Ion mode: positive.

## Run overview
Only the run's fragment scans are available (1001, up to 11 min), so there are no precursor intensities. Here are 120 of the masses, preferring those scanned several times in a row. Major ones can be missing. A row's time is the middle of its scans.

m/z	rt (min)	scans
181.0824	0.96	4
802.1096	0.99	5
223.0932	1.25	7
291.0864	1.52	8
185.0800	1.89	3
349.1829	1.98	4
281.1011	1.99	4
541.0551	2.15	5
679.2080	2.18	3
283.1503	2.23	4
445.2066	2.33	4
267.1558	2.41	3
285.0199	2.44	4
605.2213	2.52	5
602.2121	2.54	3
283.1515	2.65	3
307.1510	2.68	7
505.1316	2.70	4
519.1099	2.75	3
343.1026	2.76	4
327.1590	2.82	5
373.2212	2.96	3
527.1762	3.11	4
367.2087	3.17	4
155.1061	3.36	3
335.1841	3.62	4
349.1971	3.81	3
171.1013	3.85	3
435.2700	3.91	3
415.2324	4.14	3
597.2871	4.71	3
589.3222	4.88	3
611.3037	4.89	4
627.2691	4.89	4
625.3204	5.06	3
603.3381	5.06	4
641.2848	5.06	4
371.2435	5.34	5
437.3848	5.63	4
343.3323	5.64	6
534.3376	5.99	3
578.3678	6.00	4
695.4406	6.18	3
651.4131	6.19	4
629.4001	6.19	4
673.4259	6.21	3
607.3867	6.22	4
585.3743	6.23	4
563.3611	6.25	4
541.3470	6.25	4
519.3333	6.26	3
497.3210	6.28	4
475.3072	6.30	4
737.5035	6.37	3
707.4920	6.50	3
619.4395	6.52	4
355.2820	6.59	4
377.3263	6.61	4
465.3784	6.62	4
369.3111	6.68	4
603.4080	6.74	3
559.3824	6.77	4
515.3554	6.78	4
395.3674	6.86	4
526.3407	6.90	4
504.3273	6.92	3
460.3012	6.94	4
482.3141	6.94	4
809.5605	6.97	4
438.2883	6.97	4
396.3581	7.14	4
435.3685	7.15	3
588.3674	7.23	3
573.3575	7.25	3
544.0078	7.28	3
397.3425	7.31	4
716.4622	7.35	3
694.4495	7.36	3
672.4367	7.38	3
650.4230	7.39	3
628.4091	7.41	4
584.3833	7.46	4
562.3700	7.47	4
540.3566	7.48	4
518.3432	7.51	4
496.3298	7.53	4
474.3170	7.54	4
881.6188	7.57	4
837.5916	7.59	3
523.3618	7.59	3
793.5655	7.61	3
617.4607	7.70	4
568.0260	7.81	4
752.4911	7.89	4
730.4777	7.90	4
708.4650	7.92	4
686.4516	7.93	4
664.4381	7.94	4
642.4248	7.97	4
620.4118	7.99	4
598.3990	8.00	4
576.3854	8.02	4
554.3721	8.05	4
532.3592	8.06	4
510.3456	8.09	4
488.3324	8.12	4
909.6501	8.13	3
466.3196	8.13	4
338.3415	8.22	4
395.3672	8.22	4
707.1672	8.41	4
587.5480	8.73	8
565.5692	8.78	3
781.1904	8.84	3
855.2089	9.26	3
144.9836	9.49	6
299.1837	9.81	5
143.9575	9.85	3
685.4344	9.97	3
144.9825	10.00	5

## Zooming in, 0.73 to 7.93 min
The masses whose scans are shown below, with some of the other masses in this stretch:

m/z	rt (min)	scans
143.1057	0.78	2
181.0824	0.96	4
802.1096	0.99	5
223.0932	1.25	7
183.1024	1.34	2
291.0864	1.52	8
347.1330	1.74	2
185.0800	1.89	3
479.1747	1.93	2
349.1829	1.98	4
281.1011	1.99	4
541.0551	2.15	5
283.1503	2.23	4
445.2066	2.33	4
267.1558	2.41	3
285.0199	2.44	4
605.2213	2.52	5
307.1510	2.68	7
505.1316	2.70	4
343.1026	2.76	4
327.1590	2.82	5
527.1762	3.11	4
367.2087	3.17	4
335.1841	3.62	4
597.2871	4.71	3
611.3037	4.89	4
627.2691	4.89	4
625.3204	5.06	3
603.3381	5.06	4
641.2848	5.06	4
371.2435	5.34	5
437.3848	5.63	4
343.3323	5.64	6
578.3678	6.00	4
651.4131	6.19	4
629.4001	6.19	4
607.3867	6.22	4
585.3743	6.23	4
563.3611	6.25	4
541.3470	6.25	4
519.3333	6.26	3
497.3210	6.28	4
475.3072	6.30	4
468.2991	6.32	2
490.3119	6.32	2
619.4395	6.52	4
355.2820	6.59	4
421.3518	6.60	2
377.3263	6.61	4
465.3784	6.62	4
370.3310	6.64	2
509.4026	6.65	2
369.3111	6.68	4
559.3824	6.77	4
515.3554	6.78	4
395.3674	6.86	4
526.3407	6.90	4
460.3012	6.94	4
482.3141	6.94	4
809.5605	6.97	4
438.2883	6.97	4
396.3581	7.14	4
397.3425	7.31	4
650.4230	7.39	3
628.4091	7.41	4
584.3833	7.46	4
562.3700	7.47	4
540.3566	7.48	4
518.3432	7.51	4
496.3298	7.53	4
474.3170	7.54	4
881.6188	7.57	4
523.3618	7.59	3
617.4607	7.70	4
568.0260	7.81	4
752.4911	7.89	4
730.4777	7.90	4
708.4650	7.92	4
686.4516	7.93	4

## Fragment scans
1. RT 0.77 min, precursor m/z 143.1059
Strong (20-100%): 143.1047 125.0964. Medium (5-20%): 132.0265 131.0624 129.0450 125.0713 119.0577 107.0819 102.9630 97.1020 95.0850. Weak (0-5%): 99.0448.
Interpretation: Fragments with one fitting formula: 125.0964 C8H13O+, 95.0850 C7H11+.

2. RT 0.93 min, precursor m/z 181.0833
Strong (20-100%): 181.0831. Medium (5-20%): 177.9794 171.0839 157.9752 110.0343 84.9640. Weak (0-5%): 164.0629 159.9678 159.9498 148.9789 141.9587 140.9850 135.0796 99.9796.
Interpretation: Ion formula probably C8H14NaO3+. This scan alone may not settle the call.

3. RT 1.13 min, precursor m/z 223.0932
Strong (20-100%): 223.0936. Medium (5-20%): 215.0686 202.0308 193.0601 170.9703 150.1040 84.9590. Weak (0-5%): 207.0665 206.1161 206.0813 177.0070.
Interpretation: Ion formula probably C10H16NaO4+. This scan alone may not settle the call.

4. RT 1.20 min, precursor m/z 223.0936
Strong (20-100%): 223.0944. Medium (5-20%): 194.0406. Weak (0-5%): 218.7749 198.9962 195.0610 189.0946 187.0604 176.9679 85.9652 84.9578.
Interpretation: Ion formula probably C10H16NaO4+. This scan alone may not settle the call.

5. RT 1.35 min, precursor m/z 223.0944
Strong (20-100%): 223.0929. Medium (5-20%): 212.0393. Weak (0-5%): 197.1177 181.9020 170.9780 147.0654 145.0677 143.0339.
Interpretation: Ion formula probably C10H16NaO4+. This scan alone may not settle the call.

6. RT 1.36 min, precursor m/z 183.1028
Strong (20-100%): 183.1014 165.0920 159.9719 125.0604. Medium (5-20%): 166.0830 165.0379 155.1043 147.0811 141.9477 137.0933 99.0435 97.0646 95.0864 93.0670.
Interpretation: Losses from the precursor: H2O to 165.0920, 2 H2O to 147.0811. Fragments with one fitting formula: 97.0646 C6H9O+.

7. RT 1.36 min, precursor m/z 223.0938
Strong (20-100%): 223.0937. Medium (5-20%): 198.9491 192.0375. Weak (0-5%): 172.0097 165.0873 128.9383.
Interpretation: Ion formula probably C10H16NaO4+. This scan alone may not settle the call.

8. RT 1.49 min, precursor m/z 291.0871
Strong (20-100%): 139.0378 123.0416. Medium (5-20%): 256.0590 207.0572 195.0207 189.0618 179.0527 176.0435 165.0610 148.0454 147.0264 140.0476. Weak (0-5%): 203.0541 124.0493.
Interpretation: Ion C15H15O6+, likely [M+H]+ of C15H14O6; structure open.

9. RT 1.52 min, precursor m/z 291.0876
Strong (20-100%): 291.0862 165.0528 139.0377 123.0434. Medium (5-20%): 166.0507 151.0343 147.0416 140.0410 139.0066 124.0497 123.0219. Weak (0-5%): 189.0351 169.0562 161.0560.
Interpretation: Ion formula C15H15O6+; adduct and structure open. This scan alone may not settle the call.

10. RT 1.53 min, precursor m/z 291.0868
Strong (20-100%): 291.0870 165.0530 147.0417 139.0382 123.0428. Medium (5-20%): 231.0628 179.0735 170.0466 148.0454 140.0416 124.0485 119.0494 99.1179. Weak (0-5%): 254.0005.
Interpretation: Ion formula C15H15O6+; adduct and structure open. This scan alone may not settle the call.

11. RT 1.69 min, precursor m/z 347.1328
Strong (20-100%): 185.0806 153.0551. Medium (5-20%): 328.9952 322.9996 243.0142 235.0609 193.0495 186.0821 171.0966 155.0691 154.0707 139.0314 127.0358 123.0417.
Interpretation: Ion C15H23O9+, likely [M+H]+ of C15H22O9; structure open. Estimated probability 0.84.
Assigned peaks:
  153.0551 C8H9O3+
  155.0691 C8H11O3+
  185.0806 C9H13O4+

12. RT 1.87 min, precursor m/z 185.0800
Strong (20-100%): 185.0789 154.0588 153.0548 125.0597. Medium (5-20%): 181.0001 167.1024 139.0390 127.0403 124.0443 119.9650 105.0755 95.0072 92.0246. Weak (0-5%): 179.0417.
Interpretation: Losses from the precursor: C2H6O to 139.0390, C2H4O2 to 125.0597. Fragments with one fitting formula: 153.0548 C8H9O3+, 139.0390 C7H7O3+, 125.0597 C7H9O2+.

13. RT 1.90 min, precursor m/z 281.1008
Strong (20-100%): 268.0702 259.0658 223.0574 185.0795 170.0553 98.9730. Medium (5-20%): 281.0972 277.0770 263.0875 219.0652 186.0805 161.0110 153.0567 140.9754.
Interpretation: Ion formula probably C14H17O6+. This scan alone may not settle the call. Some main peaks are unassigned, so the spectrum may be mixed.

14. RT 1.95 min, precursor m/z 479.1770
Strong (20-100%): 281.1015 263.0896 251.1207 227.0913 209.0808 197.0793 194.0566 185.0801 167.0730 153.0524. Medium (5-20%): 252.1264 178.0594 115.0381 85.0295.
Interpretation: [M+H]+ of C20H30O13; probably Kelampayoside A, COc1cc(OC2OC(COC3OCC(O)(CO)C3O)C(O)C(O)C2O)cc(OC)c1OC or a near isomer.

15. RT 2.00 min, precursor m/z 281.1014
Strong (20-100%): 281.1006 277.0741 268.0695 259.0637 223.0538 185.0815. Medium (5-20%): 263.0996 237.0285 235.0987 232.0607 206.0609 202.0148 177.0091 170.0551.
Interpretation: Ion formula C14H17O6+; adduct and structure open. This scan alone may not settle the call. Some main peaks are unassigned, so the spectrum may be mixed.

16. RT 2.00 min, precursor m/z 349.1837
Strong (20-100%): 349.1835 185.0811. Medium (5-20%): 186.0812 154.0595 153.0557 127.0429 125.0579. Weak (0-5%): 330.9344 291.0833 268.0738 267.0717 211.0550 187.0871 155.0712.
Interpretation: Tentatively heptaethylene glycol, OCCOCCOCCOCCOCCOCCOCCO (C14H30O8, [M+Na]+). Another ion of the same compound would help confirm this. Estimated probability 0.60.
Assigned peaks:
  125.0579 C5H10NaO2+
  185.0811 C9H13O4+
  349.1835 C14H30NaO8+ precursor

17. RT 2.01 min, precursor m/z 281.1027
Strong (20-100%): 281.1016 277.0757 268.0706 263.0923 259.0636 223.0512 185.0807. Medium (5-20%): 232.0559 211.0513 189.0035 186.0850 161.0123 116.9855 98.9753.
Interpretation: Ion formula C14H17O6+; adduct and structure open. This scan alone may not settle the call. Some main peaks are unassigned, so the spectrum may be mixed.

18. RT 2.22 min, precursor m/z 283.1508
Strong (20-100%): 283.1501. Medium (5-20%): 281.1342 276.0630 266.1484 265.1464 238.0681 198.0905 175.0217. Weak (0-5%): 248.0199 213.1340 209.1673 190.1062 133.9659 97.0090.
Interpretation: Ion formula probably C13H24NaO5+. This scan alone may not settle the call.

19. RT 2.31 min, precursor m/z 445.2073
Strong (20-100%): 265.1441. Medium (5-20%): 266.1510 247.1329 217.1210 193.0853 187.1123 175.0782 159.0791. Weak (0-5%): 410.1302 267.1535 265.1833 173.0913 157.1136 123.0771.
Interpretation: [M+H]+ of C21H32O10; a weak lead is dihydrophaseic acid 4-O-glucoside, CC(C=CC1(O)C2(C)COC1(C)CC(OC1OC(CO)C(O)C(O)C1O)C2)=CC(=O)O or something close to it. This scan alone may not settle the call. Estimated probability 0.56.
Assigned peaks:
  187.1123 C13H15O+
  193.0853 C11H13O3+
  217.1210 C14H17O2+
  247.1329 C15H19O3+
  265.1441 C15H21O4+

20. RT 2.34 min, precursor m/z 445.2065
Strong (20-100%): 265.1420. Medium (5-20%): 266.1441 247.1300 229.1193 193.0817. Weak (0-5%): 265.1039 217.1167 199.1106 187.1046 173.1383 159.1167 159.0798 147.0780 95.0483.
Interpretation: [M+H]+ of C21H32O10; a weak lead is dihydrophaseic acid 4-O-glucoside, CC(C=CC1(O)C2(C)COC1(C)CC(OC1OC(CO)C(O)C(O)C1O)C2)=CC(=O)O or something close to it. This scan alone may not settle the call. Estimated probability 0.56.
Assigned peaks:
  159.1167 C12H15+
  199.1106 C14H15O+
  265.1420 C15H21O4+

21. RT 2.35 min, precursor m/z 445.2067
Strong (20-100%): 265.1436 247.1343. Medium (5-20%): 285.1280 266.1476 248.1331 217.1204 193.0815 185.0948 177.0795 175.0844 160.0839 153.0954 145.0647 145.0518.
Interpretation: Ion C21H33O10+, likely [M+H]+ of C21H32O10; structure open. Estimated probability 0.79.
Ranked candidates for C21H32O10 [M+H]+:
  dihydrophaseic acid 4-O-glucoside, CC(C=CC1(O)C2(C)COC1(C)CC(OC1OC(CO)C(O)C(O)C1O)C2)=CC(=O)O 0.34
  other 0.66
Assigned peaks:
  145.0647 C10H9O+
  185.0948 C13H13O+
  265.1436 C15H21O4+

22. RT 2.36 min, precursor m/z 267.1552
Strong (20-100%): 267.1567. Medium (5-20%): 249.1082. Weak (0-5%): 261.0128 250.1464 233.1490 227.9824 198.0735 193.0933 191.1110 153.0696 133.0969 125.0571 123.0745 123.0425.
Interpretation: Ion formula probably C13H24NaO4+. This scan alone may not settle the call.

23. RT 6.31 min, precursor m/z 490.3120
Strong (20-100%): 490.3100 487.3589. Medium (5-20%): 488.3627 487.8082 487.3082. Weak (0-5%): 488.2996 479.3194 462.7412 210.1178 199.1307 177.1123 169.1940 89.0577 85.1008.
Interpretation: Fragments with one fitting formula: 169.1940 C12H25+, 85.1008 C6H13+.

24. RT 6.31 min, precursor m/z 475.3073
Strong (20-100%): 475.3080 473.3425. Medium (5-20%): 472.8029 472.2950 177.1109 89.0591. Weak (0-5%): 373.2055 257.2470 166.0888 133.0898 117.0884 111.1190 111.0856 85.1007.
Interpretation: Fragments with one fitting formula: 89.0591 C4H9O2+, 85.1007 C6H13+.

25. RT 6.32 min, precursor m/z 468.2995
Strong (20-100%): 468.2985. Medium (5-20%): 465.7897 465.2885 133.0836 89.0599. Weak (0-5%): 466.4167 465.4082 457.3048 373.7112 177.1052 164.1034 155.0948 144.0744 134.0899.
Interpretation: Fragments with one fitting formula: 89.0599 C4H9O2+.

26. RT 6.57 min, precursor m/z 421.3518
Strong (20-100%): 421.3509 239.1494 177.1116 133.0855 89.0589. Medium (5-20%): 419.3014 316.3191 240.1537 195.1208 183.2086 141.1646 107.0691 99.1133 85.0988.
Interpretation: Ion C23H49O6+, likely [M+H]+ of C23H48O6; structure open. This scan alone may not settle the call. Estimated probability 0.78.
Ranked candidates for C23H48O6 [M+H]+:
  2-[2-[2-[2-(2-tridecoxyethoxy)ethoxy]ethoxy]ethoxy]ethanol, CCCCCCCCCCCCCOCCOCCOCCOCCOCCO 0.34
  CCCCCCCOCCOCCOCCOCCOCCOCCCCCC 0.03
  CCCCCCCCOCCOCCOCCOCCOCCOCCCCC 0.03
  CCCCCCCCC(CCCC)OCCOCCOCCOCCOCCO 0.03
  other 0.57
Assigned peaks:
  107.0691 C4H11O3+
  239.1494 C10H23O6+
  421.3509 C23H49O6+ precursor

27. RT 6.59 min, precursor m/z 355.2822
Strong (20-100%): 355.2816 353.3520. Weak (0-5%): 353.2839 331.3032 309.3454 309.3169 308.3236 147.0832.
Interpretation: Ion formula probably C21H39O4+. This scan alone may not settle the call.

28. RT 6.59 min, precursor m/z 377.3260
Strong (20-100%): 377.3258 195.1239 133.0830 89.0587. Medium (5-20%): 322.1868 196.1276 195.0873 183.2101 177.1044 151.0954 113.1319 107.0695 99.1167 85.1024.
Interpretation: Ion formula probably C21H45O5+. This scan alone may not settle the call.

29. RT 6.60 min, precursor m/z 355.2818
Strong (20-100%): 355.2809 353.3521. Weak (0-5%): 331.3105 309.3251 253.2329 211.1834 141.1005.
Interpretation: Ion formula C19H40NaO4+; adduct and structure open. Another ion of the same compound would help confirm this.

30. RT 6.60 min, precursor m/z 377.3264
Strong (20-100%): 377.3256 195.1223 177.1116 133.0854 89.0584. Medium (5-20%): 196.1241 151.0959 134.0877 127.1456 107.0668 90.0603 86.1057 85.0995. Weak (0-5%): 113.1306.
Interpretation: Ion C21H45O5+, likely [M+H]+ of C21H44O5; structure open. This scan alone may not settle the call. Estimated probability 0.76.
Ranked candidates for C21H44O5 [M+H]+:
  2-[2-[2-(2-tridecoxyethoxy)ethoxy]ethoxy]ethanol, CCCCCCCCCCCCCOCCOCCOCCOCCO 0.28
  1-[2-[2-[2-(2-pentoxyethoxy)ethoxy]ethoxy]ethoxy]octane, CCCCCCCCOCCOCCOCCOCCOCCCCC 0.03
  1-[2-[2-[2-(2-hexoxyethoxy)ethoxy]ethoxy]ethoxy]heptane, CCCCCCCOCCOCCOCCOCCOCCCCCC 0.03
  other 0.66
Assigned peaks:
  151.0959 C6H15O4+
  195.1223 C8H19O5+
  377.3256 C21H45O5+ precursor

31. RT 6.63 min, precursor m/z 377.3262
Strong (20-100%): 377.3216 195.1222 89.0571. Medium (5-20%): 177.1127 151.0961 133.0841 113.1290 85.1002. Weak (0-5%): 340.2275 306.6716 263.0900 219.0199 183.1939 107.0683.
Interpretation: Ion C21H45O5+, likely [M+H]+ of C21H44O5; structure open. This scan alone may not settle the call. Estimated probability 0.76.
Ranked candidates for C21H44O5 [M+H]+:
  2-[2-[2-(2-tridecoxyethoxy)ethoxy]ethoxy]ethanol, CCCCCCCCCCCCCOCCOCCOCCOCCO 0.28
  1-[2-[2-[2-(2-pentoxyethoxy)ethoxy]ethoxy]ethoxy]octane, CCCCCCCCOCCOCCOCCOCCOCCCCC 0.03
  1-[2-[2-[2-(2-hexoxyethoxy)ethoxy]ethoxy]ethoxy]heptane, CCCCCCCOCCOCCOCCOCCOCCCCCC 0.03
  other 0.66
Assigned peaks:
  85.1002 C6H13+
  151.0961 C6H15O4+
  195.1222 C8H19O5+
  377.3216 C21H45O5+ precursor

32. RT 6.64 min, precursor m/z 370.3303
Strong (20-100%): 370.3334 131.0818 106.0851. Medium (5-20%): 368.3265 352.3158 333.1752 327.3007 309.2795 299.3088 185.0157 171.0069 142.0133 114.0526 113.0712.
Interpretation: Ion formula C22H44NO3+; adduct and structure open. This scan alone may not settle the call. Estimated probability 0.98.
Assigned peaks:
  106.0851 C4H12NO2+
  309.2795 C20H37O2+ (C2H7NO lost)
  370.3334 C22H44NO3+ precursor

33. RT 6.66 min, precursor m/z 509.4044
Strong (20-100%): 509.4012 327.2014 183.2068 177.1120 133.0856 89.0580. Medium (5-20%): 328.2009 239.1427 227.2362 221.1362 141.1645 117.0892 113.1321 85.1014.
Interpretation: Ion C27H57O8+, likely [M+H]+ of C27H56O8; structure open. Estimated probability 0.88.
Ranked candidates for C27H56O8 [M+H]+:
  CCCCCCCCCCCCCOCCOCCOCCOCCOCCOCCOCCO 0.27
  CC(C)CCCCCCCCCCOCCOCCOCCOCCOCCOCCOCCO 0.11
  other 0.62
Assigned peaks:
  85.1014 C6H13+
  113.1321 C8H17+
  141.1645 C10H21+
  227.2362 C15H31O+
  327.2014 C14H31O8+
  509.4012 C27H57O8+ precursor

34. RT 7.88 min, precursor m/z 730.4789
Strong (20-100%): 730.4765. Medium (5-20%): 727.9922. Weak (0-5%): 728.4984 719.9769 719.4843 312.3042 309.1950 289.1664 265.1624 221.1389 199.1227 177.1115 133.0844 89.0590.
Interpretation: Ion formula probably C37H74KNO8P+.

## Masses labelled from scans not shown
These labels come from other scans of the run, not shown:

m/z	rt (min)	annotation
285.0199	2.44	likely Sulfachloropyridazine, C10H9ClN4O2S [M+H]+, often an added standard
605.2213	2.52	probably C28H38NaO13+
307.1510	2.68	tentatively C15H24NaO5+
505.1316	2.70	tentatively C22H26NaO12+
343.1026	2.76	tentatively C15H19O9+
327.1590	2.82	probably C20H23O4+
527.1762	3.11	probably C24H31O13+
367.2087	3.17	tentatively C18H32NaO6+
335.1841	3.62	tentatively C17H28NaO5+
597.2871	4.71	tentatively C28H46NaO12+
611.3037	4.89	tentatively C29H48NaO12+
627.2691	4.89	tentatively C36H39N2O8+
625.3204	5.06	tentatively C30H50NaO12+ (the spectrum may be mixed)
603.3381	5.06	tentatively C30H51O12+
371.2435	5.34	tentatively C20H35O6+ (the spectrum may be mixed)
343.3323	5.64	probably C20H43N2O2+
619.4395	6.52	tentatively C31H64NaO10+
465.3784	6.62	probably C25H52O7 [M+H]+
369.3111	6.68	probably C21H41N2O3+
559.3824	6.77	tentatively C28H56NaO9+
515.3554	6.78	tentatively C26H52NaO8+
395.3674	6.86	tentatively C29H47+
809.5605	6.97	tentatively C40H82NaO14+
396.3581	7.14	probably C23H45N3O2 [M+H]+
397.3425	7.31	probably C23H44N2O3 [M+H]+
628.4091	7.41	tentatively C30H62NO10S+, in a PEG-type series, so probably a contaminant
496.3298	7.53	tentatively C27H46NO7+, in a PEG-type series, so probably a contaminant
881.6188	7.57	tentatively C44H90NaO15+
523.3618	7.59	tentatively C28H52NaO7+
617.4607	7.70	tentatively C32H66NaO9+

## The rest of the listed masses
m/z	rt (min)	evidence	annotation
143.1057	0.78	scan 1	no label
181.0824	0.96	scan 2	tentatively C8H14NaO3+
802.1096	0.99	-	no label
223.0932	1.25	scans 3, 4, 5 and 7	tentatively C10H16NaO4+
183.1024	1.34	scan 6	no label
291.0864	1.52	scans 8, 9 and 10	probably C15H14O6 [M+H]+
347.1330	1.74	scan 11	probably C15H22O9 [M+H]+
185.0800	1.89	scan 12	no label
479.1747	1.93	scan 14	likely Kelampayoside A or an isomer, C20H30O13 [M+H]+
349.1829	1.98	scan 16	tentatively heptaethylene glycol, C14H30O8 [M+Na]+, usually a lab contaminant
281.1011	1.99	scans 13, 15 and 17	tentatively C14H17O6+ (the spectrum may be mixed)
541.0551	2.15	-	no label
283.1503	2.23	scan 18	tentatively C13H24NaO5+
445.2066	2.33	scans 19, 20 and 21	tentatively dihydrophaseic acid 4-O-glucoside or an isomer, C21H32O10 [M+H]+
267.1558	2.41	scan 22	tentatively C13H24NaO4+
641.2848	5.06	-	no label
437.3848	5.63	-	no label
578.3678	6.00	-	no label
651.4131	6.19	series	likely an ethoxylated polymer, in a series 44.026 Da apart in neutral mass
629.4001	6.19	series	likely an ethoxylated polymer, in a series 44.026 Da apart in neutral mass
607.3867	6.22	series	likely an ethoxylated polymer, in a series 44.026 Da apart in neutral mass
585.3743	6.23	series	likely an ethoxylated polymer, in a series 44.026 Da apart in neutral mass
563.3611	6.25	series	likely an ethoxylated polymer, in a series 44.026 Da apart in neutral mass
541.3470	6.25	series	likely an ethoxylated polymer, in a series 44.026 Da apart in neutral mass
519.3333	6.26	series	likely an ethoxylated polymer, in a series 44.026 Da apart in neutral mass
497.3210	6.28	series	likely an ethoxylated polymer, in a series 44.026 Da apart in neutral mass
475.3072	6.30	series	likely an ethoxylated polymer, in a series 44.026 Da apart in neutral mass
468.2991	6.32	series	likely an ethoxylated polymer, in a series 44.026 Da apart in neutral mass
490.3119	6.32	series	likely an ethoxylated polymer, in a series 44.026 Da apart in neutral mass
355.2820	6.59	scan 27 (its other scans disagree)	tentatively C21H39O4+
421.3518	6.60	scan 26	probably C23H48O6 [M+H]+
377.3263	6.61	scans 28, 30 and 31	probably C21H44O5 [M+H]+
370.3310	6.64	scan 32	probably C22H44NO3+
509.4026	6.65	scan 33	probably C27H56O8 [M+H]+
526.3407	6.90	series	likely an ethoxylated polymer, in a series 44.026 Da apart in neutral mass
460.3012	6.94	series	likely an ethoxylated polymer, in a series 44.026 Da apart in neutral mass
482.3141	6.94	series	likely an ethoxylated polymer, in a series 44.026 Da apart in neutral mass
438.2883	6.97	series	likely an ethoxylated polymer, in a series 44.026 Da apart in neutral mass
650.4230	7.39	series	likely an ethoxylated polymer, in a series 44.026 Da apart in neutral mass
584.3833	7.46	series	likely an ethoxylated polymer, in a series 44.026 Da apart in neutral mass
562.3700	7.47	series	likely an ethoxylated polymer, in a series 44.026 Da apart in neutral mass
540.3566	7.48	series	likely an ethoxylated polymer, in a series 44.026 Da apart in neutral mass
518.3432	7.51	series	likely an ethoxylated polymer, in a series 44.026 Da apart in neutral mass
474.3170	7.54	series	likely an ethoxylated polymer, in a series 44.026 Da apart in neutral mass
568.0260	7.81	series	likely an ethoxylated polymer, in a series 44.026 Da apart in neutral mass
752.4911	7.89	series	likely an ethoxylated polymer, in a series 44.026 Da apart in neutral mass
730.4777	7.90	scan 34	tentatively C37H74KNO8P+, in a PEG-type series, so probably a contaminant
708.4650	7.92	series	likely an ethoxylated polymer, in a series 44.026 Da apart in neutral mass
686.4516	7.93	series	likely an ethoxylated polymer, in a series 44.026 Da apart in neutral mass